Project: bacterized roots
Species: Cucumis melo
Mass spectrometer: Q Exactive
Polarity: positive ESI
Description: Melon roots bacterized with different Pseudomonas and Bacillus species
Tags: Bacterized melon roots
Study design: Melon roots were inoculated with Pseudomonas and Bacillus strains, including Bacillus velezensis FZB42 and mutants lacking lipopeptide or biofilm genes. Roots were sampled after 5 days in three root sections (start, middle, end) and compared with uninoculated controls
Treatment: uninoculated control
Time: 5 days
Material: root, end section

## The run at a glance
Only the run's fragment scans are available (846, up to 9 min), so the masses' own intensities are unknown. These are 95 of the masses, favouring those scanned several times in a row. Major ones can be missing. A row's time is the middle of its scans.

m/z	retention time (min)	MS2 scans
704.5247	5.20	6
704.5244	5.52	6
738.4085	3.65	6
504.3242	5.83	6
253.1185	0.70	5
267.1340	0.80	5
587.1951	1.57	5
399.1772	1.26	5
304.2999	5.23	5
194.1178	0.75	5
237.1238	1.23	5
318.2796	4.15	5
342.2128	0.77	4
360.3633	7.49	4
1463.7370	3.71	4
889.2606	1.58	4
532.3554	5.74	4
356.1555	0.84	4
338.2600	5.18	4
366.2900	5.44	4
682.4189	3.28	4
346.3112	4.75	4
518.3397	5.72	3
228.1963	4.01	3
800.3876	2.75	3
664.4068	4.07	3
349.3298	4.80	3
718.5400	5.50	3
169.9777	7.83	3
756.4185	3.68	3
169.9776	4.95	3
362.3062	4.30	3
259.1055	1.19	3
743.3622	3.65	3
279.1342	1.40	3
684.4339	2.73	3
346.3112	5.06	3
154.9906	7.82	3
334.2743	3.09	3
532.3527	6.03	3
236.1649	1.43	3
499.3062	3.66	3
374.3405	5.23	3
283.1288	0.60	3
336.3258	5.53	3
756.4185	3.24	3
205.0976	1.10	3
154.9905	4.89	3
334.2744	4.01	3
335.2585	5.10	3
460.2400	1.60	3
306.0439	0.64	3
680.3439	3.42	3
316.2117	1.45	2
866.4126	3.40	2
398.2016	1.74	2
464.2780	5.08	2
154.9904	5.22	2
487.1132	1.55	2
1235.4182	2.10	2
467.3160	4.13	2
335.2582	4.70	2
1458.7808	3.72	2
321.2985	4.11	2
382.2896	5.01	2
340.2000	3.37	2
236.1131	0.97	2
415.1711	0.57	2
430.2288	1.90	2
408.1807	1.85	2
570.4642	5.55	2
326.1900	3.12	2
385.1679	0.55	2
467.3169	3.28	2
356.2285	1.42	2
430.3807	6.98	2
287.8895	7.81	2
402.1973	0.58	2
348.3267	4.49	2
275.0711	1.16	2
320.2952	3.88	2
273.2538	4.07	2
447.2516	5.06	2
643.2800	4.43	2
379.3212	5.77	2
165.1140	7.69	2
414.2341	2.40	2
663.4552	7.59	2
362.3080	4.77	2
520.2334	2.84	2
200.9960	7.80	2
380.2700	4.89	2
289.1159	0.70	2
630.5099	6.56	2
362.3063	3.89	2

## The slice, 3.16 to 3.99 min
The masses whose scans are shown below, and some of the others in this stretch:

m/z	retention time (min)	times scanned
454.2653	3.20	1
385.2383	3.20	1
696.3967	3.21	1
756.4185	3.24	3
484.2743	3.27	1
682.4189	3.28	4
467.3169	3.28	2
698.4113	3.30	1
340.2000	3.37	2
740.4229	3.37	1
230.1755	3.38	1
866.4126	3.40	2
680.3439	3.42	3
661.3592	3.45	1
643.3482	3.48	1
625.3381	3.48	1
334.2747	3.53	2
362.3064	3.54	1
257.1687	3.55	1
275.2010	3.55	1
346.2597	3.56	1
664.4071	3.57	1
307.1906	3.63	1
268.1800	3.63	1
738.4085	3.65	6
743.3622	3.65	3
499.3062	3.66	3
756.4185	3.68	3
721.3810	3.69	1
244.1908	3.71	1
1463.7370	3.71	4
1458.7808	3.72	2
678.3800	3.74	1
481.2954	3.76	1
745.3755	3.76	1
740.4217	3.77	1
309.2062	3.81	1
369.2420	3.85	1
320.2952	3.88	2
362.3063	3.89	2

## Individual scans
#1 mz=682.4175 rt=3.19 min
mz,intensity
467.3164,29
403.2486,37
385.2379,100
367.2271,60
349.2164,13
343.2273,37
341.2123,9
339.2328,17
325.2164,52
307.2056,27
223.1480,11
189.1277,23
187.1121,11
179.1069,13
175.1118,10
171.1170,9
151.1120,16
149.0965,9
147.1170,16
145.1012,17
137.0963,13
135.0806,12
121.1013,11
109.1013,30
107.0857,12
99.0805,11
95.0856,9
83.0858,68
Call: Assigned product ions: 403.2486 C24H35O5+, 385.2379 C24H33O4+, 367.2271 C24H31O3+, 343.2273 C22H31O3+, 325.2164 C22H29O2+, 83.0858 C6H11+. C36H60NO11+; most likely C36H56O11 as [M+NH4]+. No structure assigned. Estimated probability 0.99. Class: Steroids and steroid derivatives.

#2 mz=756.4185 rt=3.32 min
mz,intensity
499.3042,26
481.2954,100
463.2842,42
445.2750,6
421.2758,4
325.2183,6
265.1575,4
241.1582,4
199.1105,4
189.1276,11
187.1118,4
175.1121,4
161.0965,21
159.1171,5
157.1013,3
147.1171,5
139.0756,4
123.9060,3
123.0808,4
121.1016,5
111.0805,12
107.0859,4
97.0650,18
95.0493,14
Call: Assigned product ions: 499.3042 C30H43O6+, 161.0965 C11H13O+. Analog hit: Cucurbitacin B 2-O-beta-D-glucoside | CC(=O)OC(C)(C)C=CC(=O)C(C)(O)C1C(O)CC2(C)C3CC=C4C(CC(OC5OC(CO)C(O)C(O)C5O)C(=O)C4(C)C)C3(C)C(=O)CC12C | [M+NH4]+ | delta +18.0106 | +H2O. That gives C38H62NO14+. The link is tentative.

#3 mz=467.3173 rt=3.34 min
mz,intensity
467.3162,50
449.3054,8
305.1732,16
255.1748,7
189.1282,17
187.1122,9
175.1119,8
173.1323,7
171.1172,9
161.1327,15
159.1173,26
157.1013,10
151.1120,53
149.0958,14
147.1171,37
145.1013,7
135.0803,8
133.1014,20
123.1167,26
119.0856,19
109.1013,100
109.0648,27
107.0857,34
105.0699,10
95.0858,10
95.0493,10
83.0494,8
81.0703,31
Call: Assigned product ions: 151.1120 C10H15O+, 147.1171 C11H15+, 109.1013 C8H13+. Composition C30H43O4+; not identified further. Estimated probability 0.97.

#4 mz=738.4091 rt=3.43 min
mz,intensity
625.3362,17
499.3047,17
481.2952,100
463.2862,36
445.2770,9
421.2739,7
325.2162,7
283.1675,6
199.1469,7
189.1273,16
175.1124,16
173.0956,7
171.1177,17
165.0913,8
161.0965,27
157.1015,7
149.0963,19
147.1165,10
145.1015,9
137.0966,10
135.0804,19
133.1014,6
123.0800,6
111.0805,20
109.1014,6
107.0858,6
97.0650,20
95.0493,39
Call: Fragment formulas: 481.2952 C30H41O5+, 161.0965 C11H13O+, 149.0963 C10H13O+, 111.0805 C7H11O+, 97.0650 C6H9O+, 95.0493 C6H7O+. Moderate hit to Cucurbitacin B 2-O-beta-D-glucoside, CC(=O)OC(C)(C)C=CC(=O)C(C)(O)C1C(O)CC2(C)C3CC=C4C(CC(OC5OC(CO)C(O)C(O)C5O)C(=O)C4(C)C)C3(C)C(=O)CC12C; C38H56O13 as [M+NH4]+. The formula is firmer than the structure.

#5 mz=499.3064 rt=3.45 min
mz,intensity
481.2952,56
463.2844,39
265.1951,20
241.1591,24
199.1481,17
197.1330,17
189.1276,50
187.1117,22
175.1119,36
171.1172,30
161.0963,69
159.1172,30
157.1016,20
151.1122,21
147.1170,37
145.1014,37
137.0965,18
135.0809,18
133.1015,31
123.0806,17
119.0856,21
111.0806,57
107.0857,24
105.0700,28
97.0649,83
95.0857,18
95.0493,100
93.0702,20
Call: Assigned product ions: 161.0963 C11H13O+, 111.0806 C7H11O+, 97.0649 C6H9O+, 95.0493 C6H7O+. Composition C30H43O6+; not identified further. Estimated probability 1.00. Class: Steroids and steroid derivatives.

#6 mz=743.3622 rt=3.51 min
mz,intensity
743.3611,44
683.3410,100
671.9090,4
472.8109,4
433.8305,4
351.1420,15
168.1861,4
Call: Elutes with scan 4, and together they fit one molecule, C38H56O13, as [M+NH4]+ there and [M+Na]+ here. That would make the ion C38H56NaO13+.
Ranked candidates for C38H56O13 [M+Na]+: Cucurbitacin B 2-O-beta-D-glucoside, CC(=O)OC(C)(C)C=CC(=O)C(C)(O)C1C(O)CC2(C)C3CC=C4C(CC(OC5OC(CO)C(O)C(O)C5O)C(=O)C4(C)C)C3(C)C(=O)CC12C 17%; CC(=O)OC(C)(C)C=CC(=O)C(C)(O)C1C(OC2OC(CO)C(O)C(O)C2O)CC2(C)C3CC=C4C(CC(O)C(=O)C4(C)C)C3(C)C(=O)CC12C 4%; not listed 79%

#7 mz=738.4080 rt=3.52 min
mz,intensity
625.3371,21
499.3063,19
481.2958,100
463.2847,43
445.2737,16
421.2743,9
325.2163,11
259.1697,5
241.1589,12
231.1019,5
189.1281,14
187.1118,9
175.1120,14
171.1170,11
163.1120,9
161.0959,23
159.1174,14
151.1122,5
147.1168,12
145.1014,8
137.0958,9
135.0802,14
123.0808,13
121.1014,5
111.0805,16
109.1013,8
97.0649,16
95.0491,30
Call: Assigned product ions: 481.2958 C30H41O5+, 161.0959 C11H13O+, 97.0649 C6H9O+, 95.0491 C6H7O+. C38H56O13, [M+NH4]+: Cucurbitacin B 2-O-beta-D-glucoside or an isomer (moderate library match). CC(=O)OC(C)(C)C=CC(=O)C(C)(O)C1C(O)CC2(C)C3CC=C4C(CC(OC5OC(CO)C(O)C(O)C5O)C(=O)C4(C)C)C3(C)C(=O)CC12C

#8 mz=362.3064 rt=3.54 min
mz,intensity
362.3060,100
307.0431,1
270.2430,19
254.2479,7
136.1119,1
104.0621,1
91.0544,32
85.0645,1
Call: Assigned product ions: 270.2430 C16H32NO2+, 254.2479 C16H32NO+, 91.0544 C7H7+, 85.0645 C5H9O+. Composition C23H40NO2+; not identified further. Estimated probability 1.00.

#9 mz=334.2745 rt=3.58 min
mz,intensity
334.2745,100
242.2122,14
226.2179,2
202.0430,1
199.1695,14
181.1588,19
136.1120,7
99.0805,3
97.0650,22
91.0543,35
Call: Peaks explained: 242.2122 C14H28NO2+, 199.1695 C12H23O2+, 181.1588 C12H21O+, 136.1120 C9H14N+, 97.0650 C6H9O+, 91.0543 C7H7+. Composition C21H36NO2+; not identified further. Estimated probability 0.99.

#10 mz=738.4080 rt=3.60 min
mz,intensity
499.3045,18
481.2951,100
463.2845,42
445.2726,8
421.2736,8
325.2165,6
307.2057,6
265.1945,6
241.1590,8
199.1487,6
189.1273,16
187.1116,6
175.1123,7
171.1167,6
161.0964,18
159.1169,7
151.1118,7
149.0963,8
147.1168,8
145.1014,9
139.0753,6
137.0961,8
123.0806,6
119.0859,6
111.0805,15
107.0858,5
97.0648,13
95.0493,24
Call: Fragment formulas: 481.2951 C30H41O5+, 189.1273 C13H17O+, 161.0964 C11H13O+, 111.0805 C7H11O+, 97.0648 C6H9O+, 95.0493 C6H7O+. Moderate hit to Cucurbitacin B 2-O-beta-D-glucoside, CC(=O)OC(C)(C)C=CC(=O)C(C)(O)C1C(O)CC2(C)C3CC=C4C(CC(OC5OC(CO)C(O)C(O)C5O)C(=O)C4(C)C)C3(C)C(=O)CC12C; C38H56O13 as [M+NH4]+. The formula is firmer than the structure. Belongs to Steroids and steroid derivatives.

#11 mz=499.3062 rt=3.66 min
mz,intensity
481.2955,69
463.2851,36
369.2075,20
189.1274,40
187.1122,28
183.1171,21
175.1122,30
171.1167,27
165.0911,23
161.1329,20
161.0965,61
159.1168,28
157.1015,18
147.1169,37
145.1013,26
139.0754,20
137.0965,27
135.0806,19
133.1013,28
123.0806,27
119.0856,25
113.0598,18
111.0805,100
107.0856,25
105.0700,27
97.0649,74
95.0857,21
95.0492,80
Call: Assigned ions: 111.0805 C7H11O+, 95.0492 C6H7O+. Composition C30H43O6+; not identified further. Estimated probability 1.00. Class: Steroids and steroid derivatives.

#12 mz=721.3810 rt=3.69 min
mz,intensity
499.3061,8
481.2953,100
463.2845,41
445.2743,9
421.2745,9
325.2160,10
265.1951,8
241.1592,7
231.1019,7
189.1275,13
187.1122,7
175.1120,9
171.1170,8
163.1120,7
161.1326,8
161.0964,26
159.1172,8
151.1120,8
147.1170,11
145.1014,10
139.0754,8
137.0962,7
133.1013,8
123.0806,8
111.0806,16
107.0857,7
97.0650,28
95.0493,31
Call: This mass peaks at the same time as that of scan 4, and the two masses fit one molecule, C38H56O13, as [M+NH4]+ there and [M+H]+ here. Peaks explained: 481.2953 C30H41O5+, 463.2845 C30H39O4+, 95.0493 C6H7O+. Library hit: Cucurbitacin B 2-O-beta-D-glucoside; C38H56O13; [M+H]+; CC(=O)OC(C)(C)C=CC(=O)C(C)(O)C1C(O)CC2(C)C3CC=C4C(CC(OC5OC(CO)C(O)C(O)C5O)C(=O)C4(C)C)C3(C)C(=O)CC12C. Regioisomers cannot be ruled out by MS2. Class: Steroids and steroid derivatives.

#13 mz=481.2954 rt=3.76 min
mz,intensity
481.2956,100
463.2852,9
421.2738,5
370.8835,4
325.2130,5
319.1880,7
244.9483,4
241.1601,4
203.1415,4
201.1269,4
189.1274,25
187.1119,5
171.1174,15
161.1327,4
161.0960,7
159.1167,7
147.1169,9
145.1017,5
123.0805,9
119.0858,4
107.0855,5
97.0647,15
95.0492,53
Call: Assigned product ions: 189.1274 C13H17O+, 171.1174 C13H15+, 97.0647 C6H9O+, 95.0492 C6H7O+. Composition C30H41O5+; not identified further. Estimated probability 1.00. Class: Steroids and steroid derivatives. Possibly formed in the source.

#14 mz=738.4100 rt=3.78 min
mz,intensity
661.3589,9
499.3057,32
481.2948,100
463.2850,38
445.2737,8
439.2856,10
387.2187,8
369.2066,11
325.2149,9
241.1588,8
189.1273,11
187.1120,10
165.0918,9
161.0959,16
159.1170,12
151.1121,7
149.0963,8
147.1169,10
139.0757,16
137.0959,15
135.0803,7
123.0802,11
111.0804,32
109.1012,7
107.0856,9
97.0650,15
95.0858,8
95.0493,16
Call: Comes out with scan 12, and together they fit one molecule, C38H56O13, as [M+H]+ there and [M+NH4]+ here. Fragments: 481.2948 C30H41O5+, 161.0959 C11H13O+, 139.0757 C8H11O2+, 137.0959 C9H13O+, 111.0804 C7H11O+, 95.0493 C6H7O+. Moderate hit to Cucurbitacin B 2-O-beta-D-glucoside, CC(=O)OC(C)(C)C=CC(=O)C(C)(O)C1C(O)CC2(C)C3CC=C4C(CC(OC5OC(CO)C(O)C(O)C5O)C(=O)C4(C)C)C3(C)C(=O)CC12C; C38H56O13 as [M+NH4]+. The formula is firmer than the structure. Compound class: Lipids and lipid-like molecules > Steroids and steroid derivatives.

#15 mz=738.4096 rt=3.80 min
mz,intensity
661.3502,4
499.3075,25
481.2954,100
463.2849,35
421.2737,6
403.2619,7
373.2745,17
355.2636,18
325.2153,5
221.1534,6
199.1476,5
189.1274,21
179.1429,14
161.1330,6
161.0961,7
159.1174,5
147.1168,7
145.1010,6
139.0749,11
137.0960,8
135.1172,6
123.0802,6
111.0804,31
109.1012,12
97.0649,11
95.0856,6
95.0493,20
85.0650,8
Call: Elutes with scan 12, and together they fit one molecule, C38H56O13, as [M+H]+ there and [M+NH4]+ here. Assigned ions: 499.3075 C30H43O6+, 481.2954 C30H41O5+, 189.1274 C13H17O+, 111.0804 C7H11O+, 109.1012 C8H13+, 95.0493 C6H7O+. Level 3: C38H56O13 | [M+NH4]+ | Cucurbitacin B 2-O-beta-D-glucoside or isomer | CC(=O)OC(C)(C)C=CC(=O)C(C)(O)C1C(O)CC2(C)C3CC=C4C(CC(OC5OC(CO)C(O)C(O)C5O)C(=O)C4(C)C)C3(C)C(=O)CC12C

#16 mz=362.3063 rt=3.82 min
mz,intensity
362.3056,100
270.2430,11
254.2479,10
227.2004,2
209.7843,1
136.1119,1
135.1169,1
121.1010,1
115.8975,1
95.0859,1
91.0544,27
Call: Peaks explained: 270.2430 C16H32NO2+, 91.0544 C7H7+. Composition C23H40NO2+; not identified further. Estimated probability 1.00. Class: Benzene and substituted derivatives.

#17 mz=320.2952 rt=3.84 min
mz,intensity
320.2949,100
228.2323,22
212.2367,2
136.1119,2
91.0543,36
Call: Assigned ions: 228.2323 C14H30NO+, 91.0543 C7H7+. Composition C21H38NO+; not identified further. Estimated probability 1.00. Class: Benzene and substituted derivatives.
Ranked candidates for C21H38NO [M]+: benzyl-(2-hydroxydodecyl)-dimethylazanium, CCCCCCCCCCC(O)C[N+](C)(C)Cc1ccccc1 18%; benzyl-(12-hydroxydodecyl)-dimethylazanium, C[N+](C)(CCCCCCCCCCCCO)Cc1ccccc1 12%; benzyl-(11-hydroxydodecyl)-dimethylazanium, CC(O)CCCCCCCCCC[N+](C)(C)Cc1ccccc1 5%; not listed 65%

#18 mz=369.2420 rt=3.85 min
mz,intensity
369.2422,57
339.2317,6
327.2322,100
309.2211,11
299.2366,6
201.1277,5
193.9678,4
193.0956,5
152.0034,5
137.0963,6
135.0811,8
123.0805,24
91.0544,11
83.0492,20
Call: Assigned product ions: 327.2322 C22H31O2+, 123.0805 C8H11O+. [M+H-H2O]+ of C24H34O4; a weak lead is Medroxyprogesterone acetate, CC(=O)OC1(C(C)=O)CCC2C3CC(C)C4=CC(=O)CCC4(C)C3CCC21C or something close to it. Estimated probability 0.61. Class: Steroids and steroid derivatives.
Ranked candidates: Medroxyprogesterone acetate, CC(=O)OC1(C(C)=O)CCC2C3CC(C)C4=CC(=O)CCC4(C)C3CCC21C as [M+H-H2O]+ 17%; CC(=O)OC1(C)C(=O)CCC2C3CC(C)C4=CC(=O)CCC4(C)C3CCC21C as [M+H-H2O]+ 6%; COC1=CC2=C(C=O)CC3C(CCC4(C)C(C(C)=O)=C(C)CC34)C2(C)CC1 as [M+H]+ 5%; Hexanorcucurbitacin F, CC(=O)C1C(O)CC2(C)C3CC=C4C(CC(O)C(O)C4(C)C)C3(C)C(=O)CC12C as [M+H-2H2O]+ 5%; CC(=O)C1=CCC2(C)C3CC=C4C(CCC(=O)C4(C)C)C3(C)C(=O)CC12C as [M+H]+ (in silico) 3%; not listed 64%

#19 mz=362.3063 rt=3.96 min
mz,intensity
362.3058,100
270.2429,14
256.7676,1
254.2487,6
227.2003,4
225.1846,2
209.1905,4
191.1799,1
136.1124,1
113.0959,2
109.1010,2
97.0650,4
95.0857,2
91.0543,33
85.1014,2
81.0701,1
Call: Assigned product ions: 270.2429 C16H32NO2+, 91.0543 C7H7+. Composition C23H40NO2+; not identified further. Estimated probability 1.00. Class: Benzene and substituted derivatives.

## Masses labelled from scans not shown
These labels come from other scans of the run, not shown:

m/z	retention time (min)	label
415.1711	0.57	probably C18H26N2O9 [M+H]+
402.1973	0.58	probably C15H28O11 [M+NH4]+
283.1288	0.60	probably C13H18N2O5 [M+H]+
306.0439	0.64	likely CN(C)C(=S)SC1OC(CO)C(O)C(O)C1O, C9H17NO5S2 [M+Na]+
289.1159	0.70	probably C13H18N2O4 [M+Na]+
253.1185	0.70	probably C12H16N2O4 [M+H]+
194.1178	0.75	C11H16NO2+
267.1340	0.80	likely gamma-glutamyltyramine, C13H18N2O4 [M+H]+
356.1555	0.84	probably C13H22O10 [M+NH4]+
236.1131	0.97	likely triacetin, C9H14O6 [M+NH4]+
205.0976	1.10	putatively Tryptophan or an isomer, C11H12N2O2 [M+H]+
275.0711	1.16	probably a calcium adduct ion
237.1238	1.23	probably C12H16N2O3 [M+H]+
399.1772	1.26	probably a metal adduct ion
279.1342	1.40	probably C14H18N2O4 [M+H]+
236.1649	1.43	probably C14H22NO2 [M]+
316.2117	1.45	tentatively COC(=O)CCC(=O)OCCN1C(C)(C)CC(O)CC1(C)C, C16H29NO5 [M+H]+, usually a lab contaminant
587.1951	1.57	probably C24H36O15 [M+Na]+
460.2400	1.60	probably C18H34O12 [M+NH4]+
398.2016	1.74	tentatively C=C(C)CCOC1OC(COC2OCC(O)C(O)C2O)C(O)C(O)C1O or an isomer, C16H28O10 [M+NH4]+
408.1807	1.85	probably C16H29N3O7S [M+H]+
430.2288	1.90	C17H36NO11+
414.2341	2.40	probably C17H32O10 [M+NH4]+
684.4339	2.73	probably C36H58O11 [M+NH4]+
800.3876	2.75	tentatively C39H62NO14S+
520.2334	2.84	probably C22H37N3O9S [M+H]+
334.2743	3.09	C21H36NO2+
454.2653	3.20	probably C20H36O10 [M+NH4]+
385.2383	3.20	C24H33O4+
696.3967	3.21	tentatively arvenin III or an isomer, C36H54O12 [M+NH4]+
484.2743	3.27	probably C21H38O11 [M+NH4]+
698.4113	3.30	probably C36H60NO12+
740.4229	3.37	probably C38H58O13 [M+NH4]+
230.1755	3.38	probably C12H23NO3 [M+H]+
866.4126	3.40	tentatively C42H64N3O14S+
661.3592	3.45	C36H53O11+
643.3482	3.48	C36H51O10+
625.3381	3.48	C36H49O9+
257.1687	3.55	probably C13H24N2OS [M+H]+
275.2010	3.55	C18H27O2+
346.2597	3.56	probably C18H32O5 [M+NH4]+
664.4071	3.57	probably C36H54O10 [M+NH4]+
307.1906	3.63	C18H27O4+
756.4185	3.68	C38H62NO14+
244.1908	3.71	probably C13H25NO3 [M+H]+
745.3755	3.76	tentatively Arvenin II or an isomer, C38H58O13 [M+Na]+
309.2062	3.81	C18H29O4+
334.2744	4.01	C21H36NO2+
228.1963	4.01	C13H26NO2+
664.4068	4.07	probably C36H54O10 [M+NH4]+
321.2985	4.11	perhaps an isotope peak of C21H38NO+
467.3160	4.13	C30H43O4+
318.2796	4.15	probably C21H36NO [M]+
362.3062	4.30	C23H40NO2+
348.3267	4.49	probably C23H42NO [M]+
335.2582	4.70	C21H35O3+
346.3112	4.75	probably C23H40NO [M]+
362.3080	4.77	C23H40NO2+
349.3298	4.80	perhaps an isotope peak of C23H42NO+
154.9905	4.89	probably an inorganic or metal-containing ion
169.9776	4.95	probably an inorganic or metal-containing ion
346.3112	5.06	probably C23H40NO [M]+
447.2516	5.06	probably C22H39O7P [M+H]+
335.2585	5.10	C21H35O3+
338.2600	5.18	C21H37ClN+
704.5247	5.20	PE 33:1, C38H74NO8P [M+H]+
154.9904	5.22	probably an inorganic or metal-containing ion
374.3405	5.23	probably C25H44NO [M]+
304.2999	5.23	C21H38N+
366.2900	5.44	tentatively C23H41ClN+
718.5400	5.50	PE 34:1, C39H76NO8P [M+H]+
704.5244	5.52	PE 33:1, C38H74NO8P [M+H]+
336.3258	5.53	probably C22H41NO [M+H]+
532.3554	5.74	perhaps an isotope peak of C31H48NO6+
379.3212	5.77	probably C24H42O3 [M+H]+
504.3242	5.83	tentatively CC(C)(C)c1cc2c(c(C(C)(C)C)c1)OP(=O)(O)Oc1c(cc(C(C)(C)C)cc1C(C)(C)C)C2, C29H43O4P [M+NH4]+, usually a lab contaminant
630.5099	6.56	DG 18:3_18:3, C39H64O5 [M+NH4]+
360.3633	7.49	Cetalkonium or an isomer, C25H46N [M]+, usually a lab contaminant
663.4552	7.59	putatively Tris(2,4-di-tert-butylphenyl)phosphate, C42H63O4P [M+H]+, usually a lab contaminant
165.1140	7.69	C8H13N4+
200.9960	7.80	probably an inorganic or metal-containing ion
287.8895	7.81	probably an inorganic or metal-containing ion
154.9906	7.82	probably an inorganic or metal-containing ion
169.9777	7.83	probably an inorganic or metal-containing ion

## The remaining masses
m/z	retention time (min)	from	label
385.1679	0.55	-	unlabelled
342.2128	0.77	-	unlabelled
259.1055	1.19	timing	probably [M+Na]+ of the molecule that gives 237.1238 (C12H16N2O3)
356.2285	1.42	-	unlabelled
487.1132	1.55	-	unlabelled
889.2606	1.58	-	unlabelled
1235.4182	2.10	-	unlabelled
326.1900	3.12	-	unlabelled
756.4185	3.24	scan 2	C38H62NO14+
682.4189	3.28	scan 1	probably C36H56O11 [M+NH4]+
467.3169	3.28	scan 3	C30H43O4+
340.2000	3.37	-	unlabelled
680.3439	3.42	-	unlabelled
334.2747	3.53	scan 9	C21H36NO2+
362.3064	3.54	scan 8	C23H40NO2+
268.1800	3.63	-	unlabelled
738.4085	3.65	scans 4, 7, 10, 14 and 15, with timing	probably [M+NH4]+ of the molecule that gives 721.3810 (putatively Cucurbitacin B 2-O-beta-D-glucoside or an isomer)
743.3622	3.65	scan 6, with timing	probably [M+Na]+ of the molecule that gives 721.3810 (putatively Cucurbitacin B 2-O-beta-D-glucoside or an isomer)
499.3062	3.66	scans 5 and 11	C30H43O6+
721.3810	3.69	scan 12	putatively Cucurbitacin B 2-O-beta-D-glucoside or an isomer, C38H56O13 [M+H]+
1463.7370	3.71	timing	probably [2M+Na]+ of the molecule that gives 721.3810 (putatively Cucurbitacin B 2-O-beta-D-glucoside or an isomer)
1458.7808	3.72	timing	probably [2M+NH4]+ of the molecule that gives 721.3810 (putatively Cucurbitacin B 2-O-beta-D-glucoside or an isomer)
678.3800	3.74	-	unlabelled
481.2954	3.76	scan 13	C30H41O5+
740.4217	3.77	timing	probably [M+NH4]+ of the molecule that gives 745.3755 (tentatively Arvenin II or an isomer)
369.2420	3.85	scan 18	tentatively Medroxyprogesterone acetate or an isomer, C24H34O4 [M+H-H2O]+
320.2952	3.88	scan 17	C21H38NO+
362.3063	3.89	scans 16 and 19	C23H40NO2+
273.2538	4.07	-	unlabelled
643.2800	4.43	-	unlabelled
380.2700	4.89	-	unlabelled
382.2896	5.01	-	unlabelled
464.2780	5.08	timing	probably [M+NH4]+ of the molecule that gives 447.2516 (C22H39O7P)
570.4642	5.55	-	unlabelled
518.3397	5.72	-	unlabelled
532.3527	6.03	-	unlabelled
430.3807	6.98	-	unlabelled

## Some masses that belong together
- At 1.23 min, 2 masses probably come from one molecule, C12H16N2O3: 237.1238 [M+H]+ and 259.1055 [M+Na]+.
- At 3.69 min, 5 masses probably come from one molecule, putatively Cucurbitacin B 2-O-beta-D-glucoside or an isomer (C38H56O13): 721.3810 [M+H]+, 743.3622 [M+Na]+, 738.4085 [M+NH4]+, 1463.7370 [2M+Na]+ and 1458.7808 [2M+NH4]+.
- At 3.76 min, 2 masses probably come from one molecule, tentatively Arvenin II or an isomer (C38H58O13): 745.3755 [M+Na]+ and 740.4217 [M+NH4]+.
- At 5.06 min, 2 masses probably come from one molecule, C22H39O7P: 447.2516 [M+H]+ and 464.2780 [M+NH4]+.